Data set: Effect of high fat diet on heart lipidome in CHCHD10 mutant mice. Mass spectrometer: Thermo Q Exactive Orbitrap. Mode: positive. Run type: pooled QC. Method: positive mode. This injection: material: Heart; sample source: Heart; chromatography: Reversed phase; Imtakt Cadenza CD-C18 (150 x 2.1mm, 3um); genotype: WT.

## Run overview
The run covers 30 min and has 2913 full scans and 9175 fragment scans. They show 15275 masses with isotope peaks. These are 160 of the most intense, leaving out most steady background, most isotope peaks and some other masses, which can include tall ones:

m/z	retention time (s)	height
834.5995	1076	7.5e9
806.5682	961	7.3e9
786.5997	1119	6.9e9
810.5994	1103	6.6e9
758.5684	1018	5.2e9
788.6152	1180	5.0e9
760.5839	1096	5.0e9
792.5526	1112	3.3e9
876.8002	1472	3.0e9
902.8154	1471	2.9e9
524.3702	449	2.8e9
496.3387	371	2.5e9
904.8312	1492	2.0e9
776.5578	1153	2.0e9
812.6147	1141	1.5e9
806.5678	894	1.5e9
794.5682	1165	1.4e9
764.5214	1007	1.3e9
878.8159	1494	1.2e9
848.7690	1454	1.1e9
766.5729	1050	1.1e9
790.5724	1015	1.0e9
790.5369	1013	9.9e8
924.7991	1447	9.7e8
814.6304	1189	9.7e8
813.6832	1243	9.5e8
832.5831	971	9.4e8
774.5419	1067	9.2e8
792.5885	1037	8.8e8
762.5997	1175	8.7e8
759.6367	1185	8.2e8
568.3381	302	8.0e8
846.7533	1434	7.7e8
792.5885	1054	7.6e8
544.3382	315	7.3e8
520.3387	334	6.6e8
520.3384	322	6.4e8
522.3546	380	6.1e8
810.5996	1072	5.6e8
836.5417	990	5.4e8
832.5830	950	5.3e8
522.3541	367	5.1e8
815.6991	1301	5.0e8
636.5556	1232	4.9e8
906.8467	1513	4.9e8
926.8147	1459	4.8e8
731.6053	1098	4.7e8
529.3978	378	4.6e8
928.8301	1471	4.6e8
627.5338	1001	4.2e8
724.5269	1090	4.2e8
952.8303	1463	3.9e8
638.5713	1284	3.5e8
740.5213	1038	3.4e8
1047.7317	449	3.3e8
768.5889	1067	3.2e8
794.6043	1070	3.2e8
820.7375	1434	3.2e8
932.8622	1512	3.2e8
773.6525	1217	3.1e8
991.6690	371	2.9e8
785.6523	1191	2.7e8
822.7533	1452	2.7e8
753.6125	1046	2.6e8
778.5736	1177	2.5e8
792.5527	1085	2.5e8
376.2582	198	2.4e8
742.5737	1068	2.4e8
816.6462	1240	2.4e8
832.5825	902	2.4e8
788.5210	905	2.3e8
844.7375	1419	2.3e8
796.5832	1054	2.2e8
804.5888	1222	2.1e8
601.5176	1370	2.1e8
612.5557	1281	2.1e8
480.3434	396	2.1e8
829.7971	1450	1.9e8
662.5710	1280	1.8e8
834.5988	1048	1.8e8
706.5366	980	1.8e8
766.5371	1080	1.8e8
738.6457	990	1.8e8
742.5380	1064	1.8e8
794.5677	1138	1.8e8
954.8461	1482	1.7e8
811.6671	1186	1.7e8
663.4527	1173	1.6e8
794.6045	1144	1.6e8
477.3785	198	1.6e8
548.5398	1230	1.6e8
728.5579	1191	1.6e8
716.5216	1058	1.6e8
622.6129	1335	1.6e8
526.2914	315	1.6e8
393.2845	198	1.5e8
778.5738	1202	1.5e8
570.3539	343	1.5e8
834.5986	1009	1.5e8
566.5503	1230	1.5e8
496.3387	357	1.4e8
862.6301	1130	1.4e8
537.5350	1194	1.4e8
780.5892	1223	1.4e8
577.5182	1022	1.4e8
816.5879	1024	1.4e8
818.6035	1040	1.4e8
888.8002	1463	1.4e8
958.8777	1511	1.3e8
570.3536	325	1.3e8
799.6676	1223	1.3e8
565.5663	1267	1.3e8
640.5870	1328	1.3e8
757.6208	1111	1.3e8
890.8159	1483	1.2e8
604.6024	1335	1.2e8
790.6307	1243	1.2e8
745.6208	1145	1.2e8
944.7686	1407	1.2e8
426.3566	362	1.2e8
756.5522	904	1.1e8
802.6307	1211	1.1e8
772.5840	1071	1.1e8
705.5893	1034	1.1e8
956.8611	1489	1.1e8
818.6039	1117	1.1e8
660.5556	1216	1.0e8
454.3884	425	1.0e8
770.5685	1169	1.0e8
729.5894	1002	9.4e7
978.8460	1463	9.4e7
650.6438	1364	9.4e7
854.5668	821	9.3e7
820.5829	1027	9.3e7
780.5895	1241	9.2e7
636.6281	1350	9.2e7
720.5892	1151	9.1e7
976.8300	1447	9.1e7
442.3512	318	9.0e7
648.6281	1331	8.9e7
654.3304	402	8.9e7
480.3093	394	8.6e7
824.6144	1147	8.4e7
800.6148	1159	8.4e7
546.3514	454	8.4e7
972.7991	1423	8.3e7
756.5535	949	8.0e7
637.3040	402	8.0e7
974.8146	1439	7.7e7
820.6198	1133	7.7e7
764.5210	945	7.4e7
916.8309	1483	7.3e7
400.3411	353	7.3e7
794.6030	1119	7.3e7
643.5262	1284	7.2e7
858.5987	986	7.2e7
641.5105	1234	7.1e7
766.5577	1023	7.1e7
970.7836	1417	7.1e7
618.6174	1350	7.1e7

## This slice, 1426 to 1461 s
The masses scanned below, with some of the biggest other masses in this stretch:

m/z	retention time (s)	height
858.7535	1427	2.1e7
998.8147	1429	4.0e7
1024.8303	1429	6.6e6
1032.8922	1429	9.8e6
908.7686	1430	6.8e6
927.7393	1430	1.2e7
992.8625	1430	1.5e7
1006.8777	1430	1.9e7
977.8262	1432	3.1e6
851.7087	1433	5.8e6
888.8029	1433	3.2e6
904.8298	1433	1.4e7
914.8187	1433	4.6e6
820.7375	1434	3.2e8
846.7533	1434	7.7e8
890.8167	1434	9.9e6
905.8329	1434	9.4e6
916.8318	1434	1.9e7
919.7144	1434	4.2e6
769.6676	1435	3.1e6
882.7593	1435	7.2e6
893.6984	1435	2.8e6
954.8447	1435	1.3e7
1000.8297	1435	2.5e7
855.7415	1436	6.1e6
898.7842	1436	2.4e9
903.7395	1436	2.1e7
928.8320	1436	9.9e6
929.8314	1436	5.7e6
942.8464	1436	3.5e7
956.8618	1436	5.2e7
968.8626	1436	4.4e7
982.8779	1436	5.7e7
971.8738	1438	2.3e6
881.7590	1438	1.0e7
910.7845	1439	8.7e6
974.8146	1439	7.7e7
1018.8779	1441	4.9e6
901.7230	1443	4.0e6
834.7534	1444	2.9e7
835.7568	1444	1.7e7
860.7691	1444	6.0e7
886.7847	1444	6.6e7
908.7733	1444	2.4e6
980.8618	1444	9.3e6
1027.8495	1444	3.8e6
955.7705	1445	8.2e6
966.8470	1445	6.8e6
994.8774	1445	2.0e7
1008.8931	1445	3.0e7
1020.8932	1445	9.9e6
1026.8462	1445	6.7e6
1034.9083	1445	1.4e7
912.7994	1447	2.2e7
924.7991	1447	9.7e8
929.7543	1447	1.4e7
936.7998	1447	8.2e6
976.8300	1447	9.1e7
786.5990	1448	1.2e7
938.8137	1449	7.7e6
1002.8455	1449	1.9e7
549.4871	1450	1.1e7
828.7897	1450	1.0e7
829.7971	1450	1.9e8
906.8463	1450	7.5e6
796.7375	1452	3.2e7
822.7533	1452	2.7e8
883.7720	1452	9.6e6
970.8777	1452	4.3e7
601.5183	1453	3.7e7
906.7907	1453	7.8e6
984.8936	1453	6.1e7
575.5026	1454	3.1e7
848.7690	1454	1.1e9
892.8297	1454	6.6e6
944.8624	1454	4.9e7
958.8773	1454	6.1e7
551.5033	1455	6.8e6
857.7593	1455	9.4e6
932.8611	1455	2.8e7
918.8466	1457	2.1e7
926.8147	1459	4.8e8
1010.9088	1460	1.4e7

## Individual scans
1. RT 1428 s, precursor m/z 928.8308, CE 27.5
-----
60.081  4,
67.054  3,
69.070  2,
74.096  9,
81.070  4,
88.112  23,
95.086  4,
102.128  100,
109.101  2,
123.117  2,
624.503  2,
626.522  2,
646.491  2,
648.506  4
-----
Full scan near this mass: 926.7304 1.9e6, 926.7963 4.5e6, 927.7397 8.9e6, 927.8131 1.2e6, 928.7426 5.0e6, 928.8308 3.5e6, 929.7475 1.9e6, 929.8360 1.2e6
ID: Tentative composition C59H110NO6+. A better scan would help confirm this. Estimated probability 0.80. The spectrum may be mixed.

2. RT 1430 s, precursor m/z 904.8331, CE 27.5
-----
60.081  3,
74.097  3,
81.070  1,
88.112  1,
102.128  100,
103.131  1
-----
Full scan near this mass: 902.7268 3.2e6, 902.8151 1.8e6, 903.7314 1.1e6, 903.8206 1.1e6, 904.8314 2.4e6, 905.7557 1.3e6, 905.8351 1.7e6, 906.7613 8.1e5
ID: Tentative composition C57H110NO6+. Estimated probability 0.86.

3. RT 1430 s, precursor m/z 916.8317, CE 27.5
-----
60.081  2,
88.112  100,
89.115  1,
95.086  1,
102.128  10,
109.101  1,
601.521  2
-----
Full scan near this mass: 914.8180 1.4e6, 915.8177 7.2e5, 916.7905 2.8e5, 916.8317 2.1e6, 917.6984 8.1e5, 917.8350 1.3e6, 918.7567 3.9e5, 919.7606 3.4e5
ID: Tentative composition C58H110NO6+. Estimated probability 0.83.

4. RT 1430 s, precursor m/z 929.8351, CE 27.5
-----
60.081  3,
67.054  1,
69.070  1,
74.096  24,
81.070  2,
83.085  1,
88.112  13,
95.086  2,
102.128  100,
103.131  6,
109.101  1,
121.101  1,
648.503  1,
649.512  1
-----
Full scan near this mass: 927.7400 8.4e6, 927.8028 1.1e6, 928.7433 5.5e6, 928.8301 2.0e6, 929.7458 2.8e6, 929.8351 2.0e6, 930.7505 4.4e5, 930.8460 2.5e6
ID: Tentative composition C59H110NO6+. What was isolated is the M+1 isotope of that ion. Estimated probability 0.75. The spectrum may be mixed.

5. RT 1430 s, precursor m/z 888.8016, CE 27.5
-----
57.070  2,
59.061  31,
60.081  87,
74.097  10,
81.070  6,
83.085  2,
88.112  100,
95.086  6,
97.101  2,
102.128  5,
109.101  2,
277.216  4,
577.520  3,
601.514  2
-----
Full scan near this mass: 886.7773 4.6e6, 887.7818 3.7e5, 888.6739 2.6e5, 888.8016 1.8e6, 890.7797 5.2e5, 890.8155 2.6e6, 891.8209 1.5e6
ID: Tentative composition C56H106NO6+. A better scan would help confirm this. Estimated probability 0.82.
Peak assignments:
  m/z 81.070 C6H9+
  m/z 95.086 C7H11+
  m/z 277.216 C18H29O2+

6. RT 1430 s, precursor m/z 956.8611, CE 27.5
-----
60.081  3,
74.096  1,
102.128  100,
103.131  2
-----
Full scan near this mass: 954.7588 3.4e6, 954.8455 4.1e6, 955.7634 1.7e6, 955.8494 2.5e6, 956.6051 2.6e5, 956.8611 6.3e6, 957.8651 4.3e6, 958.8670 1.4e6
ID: Tentative composition C61H114NO6+. A better scan would help confirm this. Estimated probability 0.87.

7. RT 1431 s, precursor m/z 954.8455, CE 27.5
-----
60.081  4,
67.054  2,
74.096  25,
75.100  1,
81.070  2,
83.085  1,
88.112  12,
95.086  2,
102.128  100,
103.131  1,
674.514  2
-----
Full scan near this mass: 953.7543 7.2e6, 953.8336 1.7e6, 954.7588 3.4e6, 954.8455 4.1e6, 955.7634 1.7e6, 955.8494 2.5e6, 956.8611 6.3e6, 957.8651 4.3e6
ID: Tentative composition C61H112NO6+. Estimated probability 0.77.

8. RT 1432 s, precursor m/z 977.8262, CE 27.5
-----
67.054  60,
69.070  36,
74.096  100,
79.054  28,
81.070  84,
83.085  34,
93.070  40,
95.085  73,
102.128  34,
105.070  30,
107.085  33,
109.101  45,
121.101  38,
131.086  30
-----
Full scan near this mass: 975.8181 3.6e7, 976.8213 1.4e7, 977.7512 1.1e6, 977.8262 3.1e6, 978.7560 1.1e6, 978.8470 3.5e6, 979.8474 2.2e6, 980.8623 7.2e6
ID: Tentative composition C62H109N2O6+. This ion alone may not settle the call. Estimated probability 0.76.
Peak assignments:
  m/z 67.054 C5H7+
  m/z 69.070 C5H9+
  m/z 74.096 C4H12N+
  m/z 79.054 C6H7+
  m/z 81.070 C6H9+
  m/z 83.085 C6H11+
  m/z 93.070 C7H9+
  m/z 95.085 C7H11+
  m/z 102.128 C6H16N+
  m/z 105.070 C8H9+
  m/z 107.085 C8H11+
  m/z 109.101 C8H13+
  m/z 121.101 C9H13+
  m/z 131.086 C10H11+

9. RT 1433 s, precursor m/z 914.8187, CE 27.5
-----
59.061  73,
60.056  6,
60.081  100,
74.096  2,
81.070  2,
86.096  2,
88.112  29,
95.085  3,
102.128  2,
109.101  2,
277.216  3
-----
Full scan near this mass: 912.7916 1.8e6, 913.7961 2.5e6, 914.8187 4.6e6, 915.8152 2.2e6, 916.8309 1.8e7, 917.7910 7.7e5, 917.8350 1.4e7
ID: Tentative composition C58H108NO6+. A better scan would help confirm this. Estimated probability 0.79.

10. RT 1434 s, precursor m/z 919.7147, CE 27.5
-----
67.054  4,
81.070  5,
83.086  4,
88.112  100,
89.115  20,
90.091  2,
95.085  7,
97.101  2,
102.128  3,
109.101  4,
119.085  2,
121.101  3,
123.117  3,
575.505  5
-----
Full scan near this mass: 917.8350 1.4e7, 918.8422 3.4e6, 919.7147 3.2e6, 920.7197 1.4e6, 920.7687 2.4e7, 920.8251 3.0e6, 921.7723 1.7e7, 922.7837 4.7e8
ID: Tentative composition C57H100KO6+. This ion alone may not settle the call. Much of the strong signal is not assigned to this ion.

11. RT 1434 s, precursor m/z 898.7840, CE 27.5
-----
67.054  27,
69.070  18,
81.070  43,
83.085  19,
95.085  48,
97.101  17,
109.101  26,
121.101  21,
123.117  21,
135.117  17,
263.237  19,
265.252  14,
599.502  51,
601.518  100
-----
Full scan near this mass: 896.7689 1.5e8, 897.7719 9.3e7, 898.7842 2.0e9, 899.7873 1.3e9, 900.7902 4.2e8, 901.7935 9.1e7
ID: Elutes with scan 10, and together they fit one molecule, C57H100O6, as [M+K]+ there and [M+NH4]+ here. [M+NH4]+ of TG 54:5, C57H100O6 (rule-based lipid annotation). Only the total of carbons and double bonds is known.
Peak assignments:
  m/z 67.054 C5H7+
  m/z 69.070 C5H9+
  m/z 81.070 C6H9+
  m/z 83.085 C6H11+
  m/z 95.085 C7H11+
  m/z 97.101 C7H13+
  m/z 109.101 C8H13+
  m/z 121.101 C9H13+
  m/z 123.117 C9H15+
  m/z 135.117 C10H15+
  m/z 263.237 C18H31O+
  m/z 265.252 C18H33O+
  m/z 599.502 C39H67O4+
  m/z 601.518 C39H69O4+

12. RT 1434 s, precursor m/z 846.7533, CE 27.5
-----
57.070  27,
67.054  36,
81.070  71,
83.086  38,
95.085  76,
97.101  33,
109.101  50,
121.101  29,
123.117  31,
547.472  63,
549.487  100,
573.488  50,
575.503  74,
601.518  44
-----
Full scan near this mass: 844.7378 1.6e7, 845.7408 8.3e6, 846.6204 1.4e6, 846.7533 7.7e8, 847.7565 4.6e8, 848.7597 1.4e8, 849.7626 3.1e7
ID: Lipid: TG 50:3 (C53H96O6, [M+NH4]+).
Peak assignments:
  m/z 57.070 C4H9+
  m/z 67.054 C5H7+
  m/z 81.070 C6H9+
  m/z 83.086 C6H11+
  m/z 95.085 C7H11+
  m/z 97.101 C7H13+
  m/z 109.101 C8H13+
  m/z 121.101 C9H13+
  m/z 123.117 C9H15+
  m/z 547.472 C35H63O4+
  m/z 549.487 C35H65O4+
  m/z 573.488 C37H65O4+
  m/z 575.503 C37H67O4+
  m/z 601.518 C39H69O4+

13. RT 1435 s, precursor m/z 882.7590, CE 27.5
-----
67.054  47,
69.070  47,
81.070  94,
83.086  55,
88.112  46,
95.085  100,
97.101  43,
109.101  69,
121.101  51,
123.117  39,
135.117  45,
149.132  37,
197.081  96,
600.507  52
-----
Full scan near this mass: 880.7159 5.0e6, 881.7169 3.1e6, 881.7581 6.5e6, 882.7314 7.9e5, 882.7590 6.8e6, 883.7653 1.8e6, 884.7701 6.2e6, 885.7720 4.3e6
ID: Tentative composition C57H101O6+.

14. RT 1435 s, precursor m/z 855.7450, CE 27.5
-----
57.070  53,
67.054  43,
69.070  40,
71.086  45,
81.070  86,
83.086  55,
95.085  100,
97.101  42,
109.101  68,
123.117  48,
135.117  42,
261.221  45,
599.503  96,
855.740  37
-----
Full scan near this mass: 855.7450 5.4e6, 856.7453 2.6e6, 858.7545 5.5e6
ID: Ion C55H99O6+, likely [M+H]+ of C55H98O6; structure open. Estimated probability 0.87. Likely class: Glycerolipids. A better scan would help confirm this.
Peak assignments:
  m/z 57.070 C4H9+
  m/z 67.054 C5H7+
  m/z 69.070 C5H9+
  m/z 71.086 C5H11+
  m/z 81.070 C6H9+
  m/z 83.086 C6H11+
  m/z 95.085 C7H11+
  m/z 97.101 C7H13+
  m/z 109.101 C8H13+
  m/z 123.117 C9H15+
  m/z 135.117 C10H15+
  m/z 261.221 C18H29O+
  m/z 599.503 C39H67O4+
  m/z 855.740 precursor

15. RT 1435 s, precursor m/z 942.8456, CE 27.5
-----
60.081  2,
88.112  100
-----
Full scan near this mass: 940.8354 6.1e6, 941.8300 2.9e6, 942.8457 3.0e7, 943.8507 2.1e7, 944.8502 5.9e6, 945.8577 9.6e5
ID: Tentative composition C60H112NO6+. Estimated probability 0.82. Likely class: Glycerolipids.

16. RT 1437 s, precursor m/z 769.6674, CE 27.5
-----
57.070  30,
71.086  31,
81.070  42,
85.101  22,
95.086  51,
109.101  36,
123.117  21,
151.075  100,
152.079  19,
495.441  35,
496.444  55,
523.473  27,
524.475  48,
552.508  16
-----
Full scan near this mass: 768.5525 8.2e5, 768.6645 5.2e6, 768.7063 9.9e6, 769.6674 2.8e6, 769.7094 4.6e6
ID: Fragments with one fitting formula: 123.117 C9H15+, 109.101 C8H13+, 95.086 C7H11+, 85.101 C6H13+, 81.070 C6H9+, 71.086 C5H11+, 57.070 C4H9+. Formula: undetermined. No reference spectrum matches. The spectrum may be mixed.

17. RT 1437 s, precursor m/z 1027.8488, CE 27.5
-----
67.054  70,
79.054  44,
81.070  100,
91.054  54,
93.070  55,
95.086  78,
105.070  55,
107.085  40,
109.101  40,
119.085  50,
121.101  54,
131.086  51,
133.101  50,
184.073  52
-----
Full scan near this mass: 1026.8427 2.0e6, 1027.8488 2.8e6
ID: Fragments with one fitting formula: 133.101 C10H13+, 131.086 C10H11+, 121.101 C9H13+, 119.085 C9H11+, 109.101 C8H13+, 107.085 C8H11+, 105.070 C8H9+, 95.086 C7H11+, 93.070 C7H9+, 91.054 C7H7+, 81.070 C6H9+, 79.054 C6H7+, 67.054 C5H7+. Often a marker: 91.054 (benzyl or tropylium); isomers are possible. Formula: undetermined. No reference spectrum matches.

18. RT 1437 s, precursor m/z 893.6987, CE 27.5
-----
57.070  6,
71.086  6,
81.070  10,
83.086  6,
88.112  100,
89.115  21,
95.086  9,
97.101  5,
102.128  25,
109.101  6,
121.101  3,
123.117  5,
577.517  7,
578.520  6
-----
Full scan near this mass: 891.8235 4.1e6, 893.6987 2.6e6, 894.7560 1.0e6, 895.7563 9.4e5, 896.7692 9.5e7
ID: Comes out with scan 14, and the two masses fit one molecule, C55H98O6, as [M+H]+ there and [M+K]+ here. The ion is then C55H98KO6+.

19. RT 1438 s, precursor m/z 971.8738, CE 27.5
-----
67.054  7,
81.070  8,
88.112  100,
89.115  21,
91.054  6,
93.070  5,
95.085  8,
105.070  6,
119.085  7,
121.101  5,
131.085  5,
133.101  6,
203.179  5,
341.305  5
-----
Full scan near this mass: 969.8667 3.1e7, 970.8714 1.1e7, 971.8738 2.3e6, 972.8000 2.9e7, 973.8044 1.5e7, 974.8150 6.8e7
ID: Tentative composition C61H115N2O6+. This ion alone may not settle the call. Estimated probability 0.70.
Peak assignments:
  m/z 67.054 C5H7+
  m/z 81.070 C6H9+
  m/z 88.112 C5H14N+
  m/z 91.054 C7H7+
  m/z 93.070 C7H9+
  m/z 95.085 C7H11+
  m/z 105.070 C8H9+
  m/z 119.085 C9H11+
  m/z 121.101 C9H13+
  m/z 131.085 C10H11+
  m/z 133.101 C10H13+
  m/z 203.179 C15H23+
  m/z 341.305 C21H41O3+

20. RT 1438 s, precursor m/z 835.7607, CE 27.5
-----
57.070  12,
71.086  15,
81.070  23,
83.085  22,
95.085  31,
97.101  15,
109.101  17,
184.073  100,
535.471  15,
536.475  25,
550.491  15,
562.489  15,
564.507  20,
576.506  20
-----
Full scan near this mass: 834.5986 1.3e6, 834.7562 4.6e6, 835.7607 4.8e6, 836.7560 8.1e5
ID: Fragments with one fitting formula: 109.101 C8H13+, 97.101 C7H13+, 95.085 C7H11+, 83.085 C6H11+, 81.070 C6H9+, 71.086 C5H11+, 57.070 C4H9+. Formula: undetermined. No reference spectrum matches.

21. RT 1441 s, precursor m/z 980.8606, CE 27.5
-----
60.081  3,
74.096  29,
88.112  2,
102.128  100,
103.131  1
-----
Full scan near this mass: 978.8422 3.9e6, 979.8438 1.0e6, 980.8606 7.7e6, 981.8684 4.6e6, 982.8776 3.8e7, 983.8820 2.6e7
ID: Tentative composition C63H114NO6+. Estimated probability 0.81.

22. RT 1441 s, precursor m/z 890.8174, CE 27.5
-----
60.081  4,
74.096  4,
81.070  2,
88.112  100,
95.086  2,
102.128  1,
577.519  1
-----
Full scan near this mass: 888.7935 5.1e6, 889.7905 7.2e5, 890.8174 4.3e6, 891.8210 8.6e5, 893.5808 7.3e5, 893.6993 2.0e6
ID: Tentative composition C56H108NO6+. Estimated probability 0.84.

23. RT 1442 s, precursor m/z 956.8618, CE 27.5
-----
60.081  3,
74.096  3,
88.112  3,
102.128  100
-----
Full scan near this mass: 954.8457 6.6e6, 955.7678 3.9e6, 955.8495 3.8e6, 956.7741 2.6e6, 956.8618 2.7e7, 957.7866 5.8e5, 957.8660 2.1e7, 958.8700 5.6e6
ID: Tentative composition C61H114NO6+. A better scan would help confirm this. Estimated probability 0.87.

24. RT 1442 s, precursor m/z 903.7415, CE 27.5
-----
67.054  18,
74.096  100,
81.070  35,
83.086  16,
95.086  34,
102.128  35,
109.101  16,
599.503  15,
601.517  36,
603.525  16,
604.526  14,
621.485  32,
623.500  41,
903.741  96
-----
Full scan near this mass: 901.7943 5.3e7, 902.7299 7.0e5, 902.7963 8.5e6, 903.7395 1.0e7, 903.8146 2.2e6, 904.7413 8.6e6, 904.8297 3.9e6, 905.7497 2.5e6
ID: Elutes with scan 11, and together they fit one molecule, C57H100O6, as [M+NH4]+ there and [M+Na]+ here. The ion is then C57H100NaO6+.
Peak assignments:
  m/z 67.054 C5H7+
  m/z 81.070 C6H9+
  m/z 83.086 C6H11+
  m/z 95.086 C7H11+
  m/z 109.101 C8H13+
  m/z 623.500 C39H68NaO4+
  m/z 903.741 precursor

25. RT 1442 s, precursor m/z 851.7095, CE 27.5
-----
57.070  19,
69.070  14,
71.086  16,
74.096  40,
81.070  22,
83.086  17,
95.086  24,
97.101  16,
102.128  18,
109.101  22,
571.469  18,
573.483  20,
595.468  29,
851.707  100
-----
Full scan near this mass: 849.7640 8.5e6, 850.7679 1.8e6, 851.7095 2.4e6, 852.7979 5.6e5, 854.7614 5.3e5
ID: Elutes with scan 12, and together they fit one molecule, C53H96O6, as [M+NH4]+ there and [M+Na]+ here. That would make the ion C53H96NaO6+.
Peak assignments:
  m/z 57.070 C4H9+
  m/z 69.070 C5H9+
  m/z 71.086 C5H11+
  m/z 81.070 C6H9+
  m/z 83.086 C6H11+
  m/z 95.086 C7H11+
  m/z 97.101 C7H13+
  m/z 109.101 C8H13+
  m/z 573.483 C35H66NaO4+
  m/z 595.468 C37H64NaO4+
  m/z 851.707 precursor

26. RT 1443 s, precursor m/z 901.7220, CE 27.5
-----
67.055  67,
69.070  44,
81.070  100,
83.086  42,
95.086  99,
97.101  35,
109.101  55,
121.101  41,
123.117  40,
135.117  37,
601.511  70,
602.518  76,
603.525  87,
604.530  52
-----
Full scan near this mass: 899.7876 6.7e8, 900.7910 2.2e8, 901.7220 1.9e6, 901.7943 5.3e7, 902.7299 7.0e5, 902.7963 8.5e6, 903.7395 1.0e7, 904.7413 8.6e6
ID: Tentative composition C57H98NaO6+. The spectrum may be mixed.
Peak assignments:
  m/z 67.055 C5H7+
  m/z 69.070 C5H9+
  m/z 81.070 C6H9+
  m/z 83.086 C6H11+
  m/z 95.086 C7H11+
  m/z 97.101 C7H13+
  m/z 109.101 C8H13+
  m/z 121.101 C9H13+
  m/z 123.117 C9H15+
  m/z 135.117 C10H15+

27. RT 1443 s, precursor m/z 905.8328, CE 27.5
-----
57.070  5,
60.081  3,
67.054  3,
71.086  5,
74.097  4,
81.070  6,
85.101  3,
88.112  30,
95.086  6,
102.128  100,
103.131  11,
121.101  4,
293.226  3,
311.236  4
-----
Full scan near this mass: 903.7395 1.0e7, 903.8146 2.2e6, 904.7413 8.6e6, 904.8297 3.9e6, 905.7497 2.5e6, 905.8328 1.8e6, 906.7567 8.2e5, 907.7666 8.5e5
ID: Fragments with one fitting formula: 102.128 C6H16N+, 95.086 C7H11+, 88.112 C5H14N+, 81.070 C6H9+, 71.086 C5H11+. Formula: undetermined. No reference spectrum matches. The spectrum may be mixed.

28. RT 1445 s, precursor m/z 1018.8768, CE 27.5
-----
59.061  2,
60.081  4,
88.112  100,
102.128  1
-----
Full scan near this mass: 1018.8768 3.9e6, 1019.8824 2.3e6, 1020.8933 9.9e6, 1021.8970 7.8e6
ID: Tentative composition C66H116NO6+. Estimated probability 0.64.

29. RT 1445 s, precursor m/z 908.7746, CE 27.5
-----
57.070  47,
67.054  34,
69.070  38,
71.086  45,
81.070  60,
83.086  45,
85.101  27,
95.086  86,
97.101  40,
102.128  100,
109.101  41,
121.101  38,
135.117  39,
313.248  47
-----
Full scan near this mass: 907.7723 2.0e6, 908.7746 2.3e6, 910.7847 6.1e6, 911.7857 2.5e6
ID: Fragments with one fitting formula: 135.117 C10H15+, 121.101 C9H13+, 109.101 C8H13+, 102.128 C6H16N+, 97.101 C7H13+, 95.086 C7H11+, 85.101 C6H13+, 83.086 C6H11+, 81.070 C6H9+, 71.086 C5H11+, 69.070 C5H9+, 67.054 C5H7+, 57.070 C4H9+. Formula: undetermined. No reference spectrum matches.

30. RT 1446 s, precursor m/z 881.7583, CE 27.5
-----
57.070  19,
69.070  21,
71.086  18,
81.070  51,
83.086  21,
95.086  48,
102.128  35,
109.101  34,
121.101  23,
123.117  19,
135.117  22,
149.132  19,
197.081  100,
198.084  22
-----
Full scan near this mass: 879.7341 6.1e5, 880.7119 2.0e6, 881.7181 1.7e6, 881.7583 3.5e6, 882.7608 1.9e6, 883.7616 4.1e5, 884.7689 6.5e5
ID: Elutes with scan 11, and the two masses fit one molecule, C57H100O6, as [M+NH4]+ there and [M+H]+ here. That would make the ion C57H101O6+.
Peak assignments:
  m/z 57.070 C4H9+
  m/z 69.070 C5H9+
  m/z 71.086 C5H11+
  m/z 81.070 C6H9+
  m/z 83.086 C6H11+
  m/z 95.086 C7H11+
  m/z 109.101 C8H13+
  m/z 121.101 C9H13+
  m/z 123.117 C9H15+
  m/z 135.117 C10H15+
  m/z 149.132 C11H17+
  m/z 197.081 C10H13O4+

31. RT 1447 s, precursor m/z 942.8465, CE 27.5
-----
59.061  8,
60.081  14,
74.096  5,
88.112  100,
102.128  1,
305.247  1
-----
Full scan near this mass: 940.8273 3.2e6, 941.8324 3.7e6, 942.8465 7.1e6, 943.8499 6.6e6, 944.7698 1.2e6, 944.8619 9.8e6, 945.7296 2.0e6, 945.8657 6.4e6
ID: Tentative composition C60H112NO6+. Estimated probability 0.78.

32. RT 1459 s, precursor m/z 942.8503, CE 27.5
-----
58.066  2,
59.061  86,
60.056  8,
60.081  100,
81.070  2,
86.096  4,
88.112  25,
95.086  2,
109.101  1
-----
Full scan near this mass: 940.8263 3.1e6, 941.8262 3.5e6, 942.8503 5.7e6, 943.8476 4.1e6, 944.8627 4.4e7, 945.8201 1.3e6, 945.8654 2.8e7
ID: Tentative composition C60H112NO6+. A better scan would help confirm this. Estimated probability 0.76.

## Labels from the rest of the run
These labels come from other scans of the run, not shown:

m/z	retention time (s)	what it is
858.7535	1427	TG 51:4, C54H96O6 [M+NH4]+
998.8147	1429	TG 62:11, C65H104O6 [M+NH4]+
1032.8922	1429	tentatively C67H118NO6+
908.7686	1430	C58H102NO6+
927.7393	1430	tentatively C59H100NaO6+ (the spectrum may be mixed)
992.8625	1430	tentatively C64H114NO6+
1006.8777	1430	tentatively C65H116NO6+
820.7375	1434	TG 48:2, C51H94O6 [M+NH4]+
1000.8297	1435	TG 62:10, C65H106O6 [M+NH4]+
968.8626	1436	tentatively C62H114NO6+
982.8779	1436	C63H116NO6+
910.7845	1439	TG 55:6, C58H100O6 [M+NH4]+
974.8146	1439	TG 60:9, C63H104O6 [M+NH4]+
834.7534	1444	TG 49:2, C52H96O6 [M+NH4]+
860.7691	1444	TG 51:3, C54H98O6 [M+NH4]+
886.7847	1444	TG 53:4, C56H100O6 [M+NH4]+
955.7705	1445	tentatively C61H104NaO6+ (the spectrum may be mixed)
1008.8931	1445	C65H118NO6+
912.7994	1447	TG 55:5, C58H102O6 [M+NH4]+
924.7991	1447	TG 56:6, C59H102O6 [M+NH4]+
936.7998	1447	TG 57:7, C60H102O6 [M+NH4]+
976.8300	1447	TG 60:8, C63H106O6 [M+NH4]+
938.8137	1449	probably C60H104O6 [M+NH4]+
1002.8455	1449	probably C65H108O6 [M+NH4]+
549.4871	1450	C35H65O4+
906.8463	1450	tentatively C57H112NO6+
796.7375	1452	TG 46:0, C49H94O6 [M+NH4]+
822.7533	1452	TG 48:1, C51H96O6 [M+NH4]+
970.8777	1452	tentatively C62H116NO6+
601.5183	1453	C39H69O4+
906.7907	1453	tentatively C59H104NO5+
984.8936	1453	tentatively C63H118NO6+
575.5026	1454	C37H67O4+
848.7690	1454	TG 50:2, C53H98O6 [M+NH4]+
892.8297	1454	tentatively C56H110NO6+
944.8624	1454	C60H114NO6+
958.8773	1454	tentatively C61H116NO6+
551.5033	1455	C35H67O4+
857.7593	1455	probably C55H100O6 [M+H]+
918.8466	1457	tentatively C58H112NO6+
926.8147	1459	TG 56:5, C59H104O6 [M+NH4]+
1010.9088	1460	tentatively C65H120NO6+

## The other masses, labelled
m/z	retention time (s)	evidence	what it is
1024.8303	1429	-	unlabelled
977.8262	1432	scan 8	tentatively C62H109N2O6+
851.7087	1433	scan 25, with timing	probably [M+Na]+ of the molecule that gives 846.7533 (TG 50:3)
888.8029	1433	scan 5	tentatively C56H106NO6+
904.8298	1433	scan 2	tentatively C57H110NO6+
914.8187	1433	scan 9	tentatively C58H108NO6+
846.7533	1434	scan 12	TG 50:3, C53H96O6 [M+NH4]+
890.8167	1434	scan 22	tentatively C56H108NO6+
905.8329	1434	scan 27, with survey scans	probably an isotope peak of 904.8298
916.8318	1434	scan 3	tentatively C58H110NO6+
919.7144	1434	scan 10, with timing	probably [M+K]+ of the molecule that gives 898.7842 (TG 54:5)
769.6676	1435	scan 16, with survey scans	probably an isotope peak of 768.6645
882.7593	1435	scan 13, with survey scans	probably an isotope peak of 881.7590
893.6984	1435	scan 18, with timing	probably [M+K]+ of the molecule that gives 855.7415 (C55H98O6)
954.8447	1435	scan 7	tentatively C61H112NO6+
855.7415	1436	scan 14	probably C55H98O6 [M+H]+
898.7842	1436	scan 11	TG 54:5, C57H100O6 [M+NH4]+
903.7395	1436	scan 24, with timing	probably [M+Na]+ of the molecule that gives 898.7842 (TG 54:5)
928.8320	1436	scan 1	tentatively C59H110NO6+ (the spectrum may be mixed)
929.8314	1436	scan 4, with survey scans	probably an isotope peak of 928.8320
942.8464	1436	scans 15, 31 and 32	tentatively C60H112NO6+
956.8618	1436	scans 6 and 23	tentatively C61H114NO6+
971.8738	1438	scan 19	tentatively C61H115N2O6+
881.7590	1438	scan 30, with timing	probably [M+H]+ of the molecule that gives 898.7842 (TG 54:5)
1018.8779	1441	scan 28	tentatively C66H116NO6+
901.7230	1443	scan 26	tentatively C57H98NaO6+ (the spectrum may be mixed)
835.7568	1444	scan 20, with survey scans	probably an isotope peak of 834.7534
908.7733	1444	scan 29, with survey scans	probably an isotope peak of 907.7711
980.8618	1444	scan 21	tentatively C63H114NO6+
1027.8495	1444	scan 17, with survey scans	probably an isotope peak of 1026.8462
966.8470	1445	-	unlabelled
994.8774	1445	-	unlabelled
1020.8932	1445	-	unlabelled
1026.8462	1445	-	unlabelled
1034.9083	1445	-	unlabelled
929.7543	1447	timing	probably [M+Na]+ of the molecule that gives 924.7991 (TG 56:6)
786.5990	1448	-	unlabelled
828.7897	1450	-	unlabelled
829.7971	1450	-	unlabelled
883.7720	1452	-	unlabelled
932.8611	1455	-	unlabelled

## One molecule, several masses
- At 1434 s, 2 masses probably come from one molecule, TG 50:3 (C53H96O6): 846.7533 [M+NH4]+ and 851.7087 [M+Na]+.
- At 1436 s, 4 masses probably come from one molecule, TG 54:5 (C57H100O6): 898.7842 [M+NH4]+, 881.7590 [M+H]+, 903.7395 [M+Na]+ and 919.7144 [M+K]+.
- At 1436 s, 2 masses probably come from one molecule, C55H98O6: 855.7415 [M+H]+ and 893.6984 [M+K]+.
- At 1447 s, 2 masses probably come from one molecule, TG 56:6 (C59H102O6): 924.7991 [M+NH4]+ and 929.7543 [M+Na]+.